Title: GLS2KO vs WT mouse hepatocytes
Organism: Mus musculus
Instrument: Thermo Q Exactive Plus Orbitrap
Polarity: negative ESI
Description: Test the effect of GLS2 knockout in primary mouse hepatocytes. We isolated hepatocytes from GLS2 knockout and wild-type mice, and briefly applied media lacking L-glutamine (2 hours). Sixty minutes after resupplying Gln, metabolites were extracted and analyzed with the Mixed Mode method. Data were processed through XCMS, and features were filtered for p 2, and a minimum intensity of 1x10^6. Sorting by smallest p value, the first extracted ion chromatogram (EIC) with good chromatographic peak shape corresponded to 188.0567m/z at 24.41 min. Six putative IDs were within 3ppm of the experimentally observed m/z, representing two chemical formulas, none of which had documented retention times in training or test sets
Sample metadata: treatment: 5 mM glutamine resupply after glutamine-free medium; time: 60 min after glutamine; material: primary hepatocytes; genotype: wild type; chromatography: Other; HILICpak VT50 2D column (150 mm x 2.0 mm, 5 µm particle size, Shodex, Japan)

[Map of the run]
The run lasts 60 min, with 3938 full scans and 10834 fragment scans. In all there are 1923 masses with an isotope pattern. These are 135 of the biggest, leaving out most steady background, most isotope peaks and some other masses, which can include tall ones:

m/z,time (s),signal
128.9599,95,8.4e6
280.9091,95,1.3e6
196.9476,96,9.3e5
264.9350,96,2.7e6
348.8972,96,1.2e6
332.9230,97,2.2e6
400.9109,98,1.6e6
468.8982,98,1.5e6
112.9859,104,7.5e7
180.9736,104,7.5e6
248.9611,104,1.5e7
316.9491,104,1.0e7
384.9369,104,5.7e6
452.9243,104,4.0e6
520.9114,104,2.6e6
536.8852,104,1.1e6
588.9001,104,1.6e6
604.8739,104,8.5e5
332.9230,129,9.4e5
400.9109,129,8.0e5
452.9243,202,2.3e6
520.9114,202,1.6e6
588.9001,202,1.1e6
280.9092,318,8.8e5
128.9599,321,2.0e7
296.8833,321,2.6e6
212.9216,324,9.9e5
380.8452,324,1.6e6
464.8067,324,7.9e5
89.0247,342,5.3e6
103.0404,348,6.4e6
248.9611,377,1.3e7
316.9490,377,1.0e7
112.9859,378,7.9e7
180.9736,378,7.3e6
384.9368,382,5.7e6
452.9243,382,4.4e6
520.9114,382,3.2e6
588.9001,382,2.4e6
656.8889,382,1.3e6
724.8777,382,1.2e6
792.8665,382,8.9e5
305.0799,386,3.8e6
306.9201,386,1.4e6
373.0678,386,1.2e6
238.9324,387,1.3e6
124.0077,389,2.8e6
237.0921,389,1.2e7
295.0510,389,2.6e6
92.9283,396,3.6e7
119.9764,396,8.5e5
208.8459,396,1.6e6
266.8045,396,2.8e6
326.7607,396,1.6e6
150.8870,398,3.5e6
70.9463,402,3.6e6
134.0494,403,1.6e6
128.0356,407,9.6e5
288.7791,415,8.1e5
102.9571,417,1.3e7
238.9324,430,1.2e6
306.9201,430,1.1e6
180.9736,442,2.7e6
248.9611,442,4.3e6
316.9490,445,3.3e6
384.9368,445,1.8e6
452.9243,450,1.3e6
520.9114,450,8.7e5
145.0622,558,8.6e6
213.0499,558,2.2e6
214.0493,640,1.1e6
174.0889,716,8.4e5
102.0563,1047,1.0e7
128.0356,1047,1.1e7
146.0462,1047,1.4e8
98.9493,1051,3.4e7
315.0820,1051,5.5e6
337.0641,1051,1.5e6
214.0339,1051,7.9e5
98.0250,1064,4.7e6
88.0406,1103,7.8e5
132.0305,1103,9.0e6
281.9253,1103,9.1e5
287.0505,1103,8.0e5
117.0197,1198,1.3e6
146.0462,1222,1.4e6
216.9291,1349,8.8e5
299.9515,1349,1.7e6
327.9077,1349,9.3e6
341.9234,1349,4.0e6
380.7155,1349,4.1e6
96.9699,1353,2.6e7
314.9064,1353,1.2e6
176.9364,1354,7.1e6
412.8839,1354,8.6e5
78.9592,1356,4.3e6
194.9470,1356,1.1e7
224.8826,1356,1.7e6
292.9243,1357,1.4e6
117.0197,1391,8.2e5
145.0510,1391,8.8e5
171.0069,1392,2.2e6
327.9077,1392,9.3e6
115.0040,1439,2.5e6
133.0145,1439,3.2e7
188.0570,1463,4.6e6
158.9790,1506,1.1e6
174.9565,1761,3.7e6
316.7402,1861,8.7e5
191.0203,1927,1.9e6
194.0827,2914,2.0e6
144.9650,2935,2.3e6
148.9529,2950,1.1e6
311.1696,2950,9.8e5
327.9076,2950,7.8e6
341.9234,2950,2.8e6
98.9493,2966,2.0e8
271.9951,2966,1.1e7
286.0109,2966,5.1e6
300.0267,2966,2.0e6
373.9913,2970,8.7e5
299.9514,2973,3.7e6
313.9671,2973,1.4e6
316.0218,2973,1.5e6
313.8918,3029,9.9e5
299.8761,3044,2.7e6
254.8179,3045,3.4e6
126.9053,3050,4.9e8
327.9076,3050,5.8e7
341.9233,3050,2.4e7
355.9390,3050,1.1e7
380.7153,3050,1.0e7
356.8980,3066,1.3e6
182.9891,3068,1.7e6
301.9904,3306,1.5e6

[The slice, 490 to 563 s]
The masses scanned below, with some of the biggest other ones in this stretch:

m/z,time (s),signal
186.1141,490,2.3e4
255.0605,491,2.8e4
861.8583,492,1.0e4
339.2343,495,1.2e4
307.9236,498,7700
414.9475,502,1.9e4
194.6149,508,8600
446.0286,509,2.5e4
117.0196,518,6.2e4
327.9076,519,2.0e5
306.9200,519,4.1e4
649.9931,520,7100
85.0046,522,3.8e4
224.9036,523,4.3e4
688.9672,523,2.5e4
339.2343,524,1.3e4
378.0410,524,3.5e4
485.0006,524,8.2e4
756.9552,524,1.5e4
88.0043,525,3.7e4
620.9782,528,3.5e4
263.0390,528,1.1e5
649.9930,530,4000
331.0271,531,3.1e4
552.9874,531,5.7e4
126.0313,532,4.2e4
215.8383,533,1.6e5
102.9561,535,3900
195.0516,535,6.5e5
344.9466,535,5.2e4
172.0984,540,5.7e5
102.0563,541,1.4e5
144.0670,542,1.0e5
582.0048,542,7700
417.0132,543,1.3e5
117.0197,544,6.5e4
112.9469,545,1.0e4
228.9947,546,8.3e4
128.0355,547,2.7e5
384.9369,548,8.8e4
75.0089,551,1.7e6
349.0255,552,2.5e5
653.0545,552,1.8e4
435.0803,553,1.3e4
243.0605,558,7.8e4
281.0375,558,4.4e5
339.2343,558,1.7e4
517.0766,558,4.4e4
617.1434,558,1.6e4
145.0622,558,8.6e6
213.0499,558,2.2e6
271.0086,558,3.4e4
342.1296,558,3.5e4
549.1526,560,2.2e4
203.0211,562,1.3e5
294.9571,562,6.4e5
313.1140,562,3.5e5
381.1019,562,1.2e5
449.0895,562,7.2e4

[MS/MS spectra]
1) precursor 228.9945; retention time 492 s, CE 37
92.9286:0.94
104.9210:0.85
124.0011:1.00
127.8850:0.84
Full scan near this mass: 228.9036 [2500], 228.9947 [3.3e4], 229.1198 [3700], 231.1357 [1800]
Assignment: Likely inorganic or metal-containing ion.

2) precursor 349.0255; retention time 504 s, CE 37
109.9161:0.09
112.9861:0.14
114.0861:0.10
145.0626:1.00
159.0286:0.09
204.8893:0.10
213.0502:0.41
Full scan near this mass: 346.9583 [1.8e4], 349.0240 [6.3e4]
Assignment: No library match. Ranked ion formulas (unconfirmed): C13H9N4O6S- 0.17.

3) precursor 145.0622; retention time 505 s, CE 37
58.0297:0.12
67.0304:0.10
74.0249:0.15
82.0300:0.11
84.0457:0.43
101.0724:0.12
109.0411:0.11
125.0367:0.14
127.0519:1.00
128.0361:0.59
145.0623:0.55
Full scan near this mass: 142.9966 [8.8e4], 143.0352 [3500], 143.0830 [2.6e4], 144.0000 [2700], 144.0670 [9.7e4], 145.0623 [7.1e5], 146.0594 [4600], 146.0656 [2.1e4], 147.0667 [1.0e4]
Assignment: [M-H]-, C5H10N2O3, N=C(O)CCC(N)C(=O)O, Glutamine [level 2] The isomer Ala-gly (CC(N)C(=O)NCC(=O)O) fits about as well. Class: Organic acids and derivatives / Carboxylic acids and derivatives.
Annotated peaks:
  m/z 58.0297 C2H4NO-
  m/z 67.0304 C3H3N2-
  m/z 74.0249 C2H4NO2-
  m/z 82.0300 C4H4NO-
  m/z 84.0457 C4H6NO-
  m/z 101.0724 C4H9N2O-
  m/z 109.0411 C5H5N2O-
  m/z 127.0519 C5H7N2O2-
  m/z 128.0361 C5H6NO3-
  m/z 145.0623 C5H9N2O3- precursor

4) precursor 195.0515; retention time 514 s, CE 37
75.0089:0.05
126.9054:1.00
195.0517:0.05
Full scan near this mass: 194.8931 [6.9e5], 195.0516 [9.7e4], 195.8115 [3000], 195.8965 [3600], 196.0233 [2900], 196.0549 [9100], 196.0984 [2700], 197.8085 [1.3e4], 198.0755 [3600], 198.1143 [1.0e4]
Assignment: Composition C6H11O7-; not identified further. Some main peaks are unassigned, so the spectrum may be mixed. The spectrum may be mixed.

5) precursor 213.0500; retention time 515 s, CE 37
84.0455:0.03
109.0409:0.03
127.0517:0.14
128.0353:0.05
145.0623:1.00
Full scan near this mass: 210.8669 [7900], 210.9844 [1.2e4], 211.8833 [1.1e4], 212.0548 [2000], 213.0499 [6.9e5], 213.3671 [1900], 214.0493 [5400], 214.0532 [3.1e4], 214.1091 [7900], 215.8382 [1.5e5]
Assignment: Appears at about the same time as scan 3, and the two masses fit one molecule, C5H10N2O3, as [M-H]- there and [M-H+HCOONa]- here. [M-H+HCOONa]- of C5H10N2O3, probably Glutamine, NC(=O)CCC(N)C(=O)O. Likely class: Carboxylic acids and derivatives. This ion alone may not settle the call.
Annotated peaks:
  m/z 127.0517 C5H7N2O2- (piece *C(=O)C(N)CCC(N)=O)
  m/z 128.0353 C5H6NO3-
  m/z 145.0623 C5H9N2O3-

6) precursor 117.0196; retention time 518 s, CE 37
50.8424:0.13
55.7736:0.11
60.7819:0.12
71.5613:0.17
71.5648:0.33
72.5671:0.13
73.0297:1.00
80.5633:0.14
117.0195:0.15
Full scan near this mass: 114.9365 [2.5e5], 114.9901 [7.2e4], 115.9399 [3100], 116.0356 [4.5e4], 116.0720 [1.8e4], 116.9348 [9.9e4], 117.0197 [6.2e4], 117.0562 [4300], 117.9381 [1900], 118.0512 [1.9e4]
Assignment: Composition C4H5O4-; not identified further. A better scan would help confirm this. The spectrum may be mixed.

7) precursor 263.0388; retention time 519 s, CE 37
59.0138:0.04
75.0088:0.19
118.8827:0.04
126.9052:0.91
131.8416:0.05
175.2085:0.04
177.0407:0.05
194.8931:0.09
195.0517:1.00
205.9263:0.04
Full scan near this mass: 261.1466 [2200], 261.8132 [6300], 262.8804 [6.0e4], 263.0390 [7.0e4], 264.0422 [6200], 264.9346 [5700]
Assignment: [M-H+HCOONa]- of C6H12O7; a weak lead is Gluconic acid, O=C(O)C(O)C(O)C(O)C(O)CO or something close to it. This ion alone may not settle the call.
Annotated peaks:
  m/z 59.0138 C2H3O2-
  m/z 75.0088 C2H3O3-
  m/z 177.0407 C6H9O6-
  m/z 195.0517 C6H11O7-

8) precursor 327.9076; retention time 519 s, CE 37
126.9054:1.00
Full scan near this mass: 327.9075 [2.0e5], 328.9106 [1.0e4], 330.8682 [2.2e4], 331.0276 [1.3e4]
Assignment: Likely inorganic or metal-containing ion.

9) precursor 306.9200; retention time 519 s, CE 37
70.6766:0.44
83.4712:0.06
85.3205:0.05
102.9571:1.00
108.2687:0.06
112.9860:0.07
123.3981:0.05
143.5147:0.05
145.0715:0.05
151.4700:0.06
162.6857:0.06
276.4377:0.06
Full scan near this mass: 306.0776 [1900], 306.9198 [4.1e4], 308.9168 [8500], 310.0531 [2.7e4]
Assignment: Likely salt cluster ion: C4H4O8ClNa4-. A better scan would help confirm this.

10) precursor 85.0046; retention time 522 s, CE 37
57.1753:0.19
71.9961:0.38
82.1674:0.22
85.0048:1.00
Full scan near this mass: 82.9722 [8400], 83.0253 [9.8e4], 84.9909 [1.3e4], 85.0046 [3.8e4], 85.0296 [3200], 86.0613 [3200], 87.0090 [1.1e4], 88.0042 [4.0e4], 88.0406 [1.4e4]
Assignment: Composition C2HN2O2-; not identified further. A better scan would help confirm this.

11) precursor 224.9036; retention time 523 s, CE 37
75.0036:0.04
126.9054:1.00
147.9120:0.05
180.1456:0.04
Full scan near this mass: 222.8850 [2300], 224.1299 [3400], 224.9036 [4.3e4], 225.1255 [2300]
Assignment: Likely inorganic or metal-containing ion.

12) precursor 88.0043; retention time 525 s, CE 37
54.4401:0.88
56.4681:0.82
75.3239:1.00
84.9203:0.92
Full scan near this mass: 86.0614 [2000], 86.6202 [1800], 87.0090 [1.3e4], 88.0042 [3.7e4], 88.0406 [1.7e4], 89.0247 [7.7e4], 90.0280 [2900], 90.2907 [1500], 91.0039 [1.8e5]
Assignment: Ion formula probably C2H2NO3-. A better scan would help confirm this. Some main peaks are unassigned, so the spectrum may be mixed.

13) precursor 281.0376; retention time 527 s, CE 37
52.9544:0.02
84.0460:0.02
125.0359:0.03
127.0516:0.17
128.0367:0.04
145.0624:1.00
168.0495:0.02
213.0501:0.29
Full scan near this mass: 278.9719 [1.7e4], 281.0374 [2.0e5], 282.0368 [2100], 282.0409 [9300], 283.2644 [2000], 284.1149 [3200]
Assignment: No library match. Ranked ion formulas (unconfirmed): C8H14N2O5PS- 0.16.

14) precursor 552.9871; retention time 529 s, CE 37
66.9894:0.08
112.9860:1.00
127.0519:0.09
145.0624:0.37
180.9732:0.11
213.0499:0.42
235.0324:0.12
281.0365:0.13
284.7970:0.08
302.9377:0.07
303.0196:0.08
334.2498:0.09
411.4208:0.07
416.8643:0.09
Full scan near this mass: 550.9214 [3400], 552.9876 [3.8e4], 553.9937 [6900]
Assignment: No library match. No formula scored well.

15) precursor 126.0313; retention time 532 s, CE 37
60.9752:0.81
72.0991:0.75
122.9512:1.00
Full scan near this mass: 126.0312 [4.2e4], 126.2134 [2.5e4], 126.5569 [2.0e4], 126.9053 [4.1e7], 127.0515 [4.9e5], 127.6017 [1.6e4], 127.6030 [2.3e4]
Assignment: Ion formula probably C4H4N3O2-. Some main peaks are unassigned, so the spectrum may be mixed. The spectrum may be mixed.

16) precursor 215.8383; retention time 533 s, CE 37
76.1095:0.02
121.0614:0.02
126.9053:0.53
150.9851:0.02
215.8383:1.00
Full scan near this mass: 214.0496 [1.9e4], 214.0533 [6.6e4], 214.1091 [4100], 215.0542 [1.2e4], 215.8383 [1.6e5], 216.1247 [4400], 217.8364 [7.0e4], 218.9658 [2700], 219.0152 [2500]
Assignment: Likely inorganic or metal-containing ion.

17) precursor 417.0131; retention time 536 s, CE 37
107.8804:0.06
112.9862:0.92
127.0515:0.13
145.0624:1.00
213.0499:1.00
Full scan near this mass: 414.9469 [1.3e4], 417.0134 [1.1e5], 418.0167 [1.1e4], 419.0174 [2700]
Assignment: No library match. No formula scored well.

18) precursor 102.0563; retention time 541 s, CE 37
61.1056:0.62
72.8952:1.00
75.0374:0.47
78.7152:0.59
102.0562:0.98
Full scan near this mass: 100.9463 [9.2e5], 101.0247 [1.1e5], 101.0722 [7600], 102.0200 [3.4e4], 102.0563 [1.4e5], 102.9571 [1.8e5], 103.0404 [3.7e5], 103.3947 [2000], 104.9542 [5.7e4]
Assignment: Composition C4H8NO2-; not identified further. May be an in-source fragment. Some main peaks are unassigned, so the spectrum may be mixed.

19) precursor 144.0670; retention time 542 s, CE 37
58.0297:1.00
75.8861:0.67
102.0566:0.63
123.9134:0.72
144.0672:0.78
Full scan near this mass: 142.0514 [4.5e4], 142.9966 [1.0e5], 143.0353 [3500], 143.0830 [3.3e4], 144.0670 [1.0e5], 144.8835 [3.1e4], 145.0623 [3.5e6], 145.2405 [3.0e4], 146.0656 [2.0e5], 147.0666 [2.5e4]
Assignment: Tentatively 4-acetamidobutanoate, CC(=O)NCCCC(=O)O (C6H11NO3, [M-H]-). Likely class: Carboxylic acids and derivatives.
Annotated peaks:
  m/z 58.0297 C2H4NO-
  m/z 102.0566 C4H8NO2-
  m/z 144.0672 C6H10NO3- precursor
Possible structures for C6H11NO3 [M-H]- (probability):
  4-acetamidobutanoate, CC(=O)NCCCC(=O)O 0.51
  2-acetamidobutanoic acid, CCC(NC(C)=O)C(=O)O 0.07
  not listed 0.42

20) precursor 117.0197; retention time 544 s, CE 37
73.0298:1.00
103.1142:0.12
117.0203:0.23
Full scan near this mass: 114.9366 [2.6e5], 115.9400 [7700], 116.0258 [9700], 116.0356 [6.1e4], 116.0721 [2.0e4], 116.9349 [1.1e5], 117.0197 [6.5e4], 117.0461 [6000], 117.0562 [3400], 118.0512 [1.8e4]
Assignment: Composition C4H5O4-; not identified further. A better scan would help confirm this. The spectrum may be mixed.
Annotated peaks:
  m/z 73.0298 C3H5O2-
  m/z 117.0203 C4H5O4- precursor

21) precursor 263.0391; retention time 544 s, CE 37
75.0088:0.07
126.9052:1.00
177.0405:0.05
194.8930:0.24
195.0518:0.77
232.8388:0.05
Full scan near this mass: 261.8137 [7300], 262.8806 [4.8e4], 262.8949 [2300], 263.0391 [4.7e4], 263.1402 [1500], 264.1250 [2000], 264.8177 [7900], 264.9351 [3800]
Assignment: Composition C7H12NaO9-; not identified further. This ion alone may not settle the call. Some main peaks are unassigned, so the spectrum may be mixed. The spectrum may be mixed.

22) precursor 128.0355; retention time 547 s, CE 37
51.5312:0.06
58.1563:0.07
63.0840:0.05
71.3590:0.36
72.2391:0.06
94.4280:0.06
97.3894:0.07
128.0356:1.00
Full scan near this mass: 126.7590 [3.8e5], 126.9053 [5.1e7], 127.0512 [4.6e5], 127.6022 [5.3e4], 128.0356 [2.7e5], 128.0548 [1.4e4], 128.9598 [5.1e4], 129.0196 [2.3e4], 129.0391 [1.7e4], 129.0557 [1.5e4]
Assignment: Ion formula probably C5H6NO3-. A better scan would help confirm this.

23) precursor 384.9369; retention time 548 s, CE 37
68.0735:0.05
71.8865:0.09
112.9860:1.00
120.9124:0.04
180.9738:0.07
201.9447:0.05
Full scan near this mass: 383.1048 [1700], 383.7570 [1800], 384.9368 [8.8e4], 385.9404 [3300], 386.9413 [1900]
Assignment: Likely inorganic or metal-containing ion.

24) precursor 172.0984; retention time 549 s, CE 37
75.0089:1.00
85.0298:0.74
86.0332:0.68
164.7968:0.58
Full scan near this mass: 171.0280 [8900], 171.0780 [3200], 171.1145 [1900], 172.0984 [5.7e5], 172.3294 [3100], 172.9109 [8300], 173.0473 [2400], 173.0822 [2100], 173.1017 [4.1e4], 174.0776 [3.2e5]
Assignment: Likely formula C8H15NO3 ([M-H]-, ion C8H14NO3-).
Annotated peaks:
  m/z 75.0089 C2H3O3-
  m/z 85.0298 C4H5O2-

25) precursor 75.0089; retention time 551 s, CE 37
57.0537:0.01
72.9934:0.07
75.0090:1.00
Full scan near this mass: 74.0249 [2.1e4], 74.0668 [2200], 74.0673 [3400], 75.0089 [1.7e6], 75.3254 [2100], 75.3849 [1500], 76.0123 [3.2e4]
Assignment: Composition C2H3O3-; not identified further. May be an in-source fragment.

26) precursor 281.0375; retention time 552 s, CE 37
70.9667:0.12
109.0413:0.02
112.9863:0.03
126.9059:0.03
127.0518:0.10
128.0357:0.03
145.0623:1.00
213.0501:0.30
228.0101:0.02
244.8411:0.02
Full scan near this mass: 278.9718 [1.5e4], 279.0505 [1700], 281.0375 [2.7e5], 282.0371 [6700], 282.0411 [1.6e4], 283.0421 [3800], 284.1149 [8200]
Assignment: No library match. No formula scored well.

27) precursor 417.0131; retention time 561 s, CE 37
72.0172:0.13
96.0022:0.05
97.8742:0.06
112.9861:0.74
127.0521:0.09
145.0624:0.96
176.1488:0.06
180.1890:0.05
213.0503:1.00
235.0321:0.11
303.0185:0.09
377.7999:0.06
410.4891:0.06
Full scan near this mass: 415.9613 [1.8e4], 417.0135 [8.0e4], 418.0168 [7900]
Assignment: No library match. No formula scored well.

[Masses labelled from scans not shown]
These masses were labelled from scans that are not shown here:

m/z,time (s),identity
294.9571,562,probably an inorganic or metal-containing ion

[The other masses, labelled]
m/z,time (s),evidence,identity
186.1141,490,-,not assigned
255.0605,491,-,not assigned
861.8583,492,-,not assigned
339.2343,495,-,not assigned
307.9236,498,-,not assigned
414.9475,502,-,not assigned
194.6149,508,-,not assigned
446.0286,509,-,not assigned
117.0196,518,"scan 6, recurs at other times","probably C4H5O4- (the spectrum may be mixed) (perhaps background, or a peak's tail)"
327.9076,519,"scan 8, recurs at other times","probably an inorganic or metal-containing ion (perhaps background, or a peak's tail)"
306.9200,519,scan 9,probably a salt cluster ion
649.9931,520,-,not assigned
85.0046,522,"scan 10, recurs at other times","probably C2HN2O2- (perhaps background, or a peak's tail)"
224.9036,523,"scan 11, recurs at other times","probably an inorganic or metal-containing ion (perhaps background, or a peak's tail)"
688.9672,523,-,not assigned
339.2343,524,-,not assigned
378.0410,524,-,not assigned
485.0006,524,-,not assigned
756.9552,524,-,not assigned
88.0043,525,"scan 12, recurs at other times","tentatively C2H2NO3- (the spectrum may be mixed) (perhaps background, or a peak's tail)"
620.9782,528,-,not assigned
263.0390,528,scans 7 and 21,"tentatively Gluconic acid or an isomer, C6H12O7 [M-H+HCOONa]-"
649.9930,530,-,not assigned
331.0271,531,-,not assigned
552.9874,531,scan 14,not assigned
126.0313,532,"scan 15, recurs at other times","tentatively C4H4N3O2- (the spectrum may be mixed) (perhaps background, or a peak's tail)"
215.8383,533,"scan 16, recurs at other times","probably an inorganic or metal-containing ion (perhaps background, or a peak's tail)"
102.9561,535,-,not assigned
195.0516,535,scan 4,probably C6H11O7- (the spectrum may be mixed)
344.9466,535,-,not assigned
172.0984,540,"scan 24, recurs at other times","probably C8H15NO3 [M-H]- (perhaps background, or a peak's tail)"
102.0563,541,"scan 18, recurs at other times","probably C4H8NO2- (the spectrum may be mixed) (perhaps background, or a peak's tail)"
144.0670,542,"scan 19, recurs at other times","tentatively 4-acetamidobutanoate, C6H11NO3 [M-H]- (perhaps background, or a peak's tail)"
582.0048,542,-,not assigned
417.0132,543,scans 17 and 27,not assigned
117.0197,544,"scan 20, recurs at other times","probably C4H5O4- (the spectrum may be mixed) (perhaps background, or a peak's tail)"
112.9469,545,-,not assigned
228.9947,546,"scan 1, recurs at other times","probably an inorganic or metal-containing ion (perhaps background, or a peak's tail)"
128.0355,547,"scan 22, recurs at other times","tentatively C5H6NO3- (perhaps background, or a peak's tail)"
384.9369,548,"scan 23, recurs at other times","probably an inorganic or metal-containing ion (perhaps background, or a peak's tail)"
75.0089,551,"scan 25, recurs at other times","probably C2H3O3- (perhaps background, or a peak's tail)"
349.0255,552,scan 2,not assigned
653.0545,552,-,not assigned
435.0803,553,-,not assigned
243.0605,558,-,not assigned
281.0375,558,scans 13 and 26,not assigned
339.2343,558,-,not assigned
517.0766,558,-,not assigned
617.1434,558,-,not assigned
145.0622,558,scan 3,"putatively Glutamine or an isomer, C5H10N2O3 [M-H]-"
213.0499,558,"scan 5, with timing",probably [M-H+HCOONa]- of the molecule that gives 145.0622 (putatively Glutamine or an isomer)
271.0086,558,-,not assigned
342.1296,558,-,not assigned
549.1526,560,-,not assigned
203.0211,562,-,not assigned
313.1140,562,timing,probably [2M+Na-2H]- of the molecule that gives 145.0622 (putatively Glutamine or an isomer)
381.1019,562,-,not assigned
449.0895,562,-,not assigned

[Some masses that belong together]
- At 558 s, 3 masses probably come from one molecule, putatively Glutamine or an isomer (C5H10N2O3): 145.0622 [M-H]-, 213.0499 [M-H+HCOONa]- and 313.1140 [2M+Na-2H]-.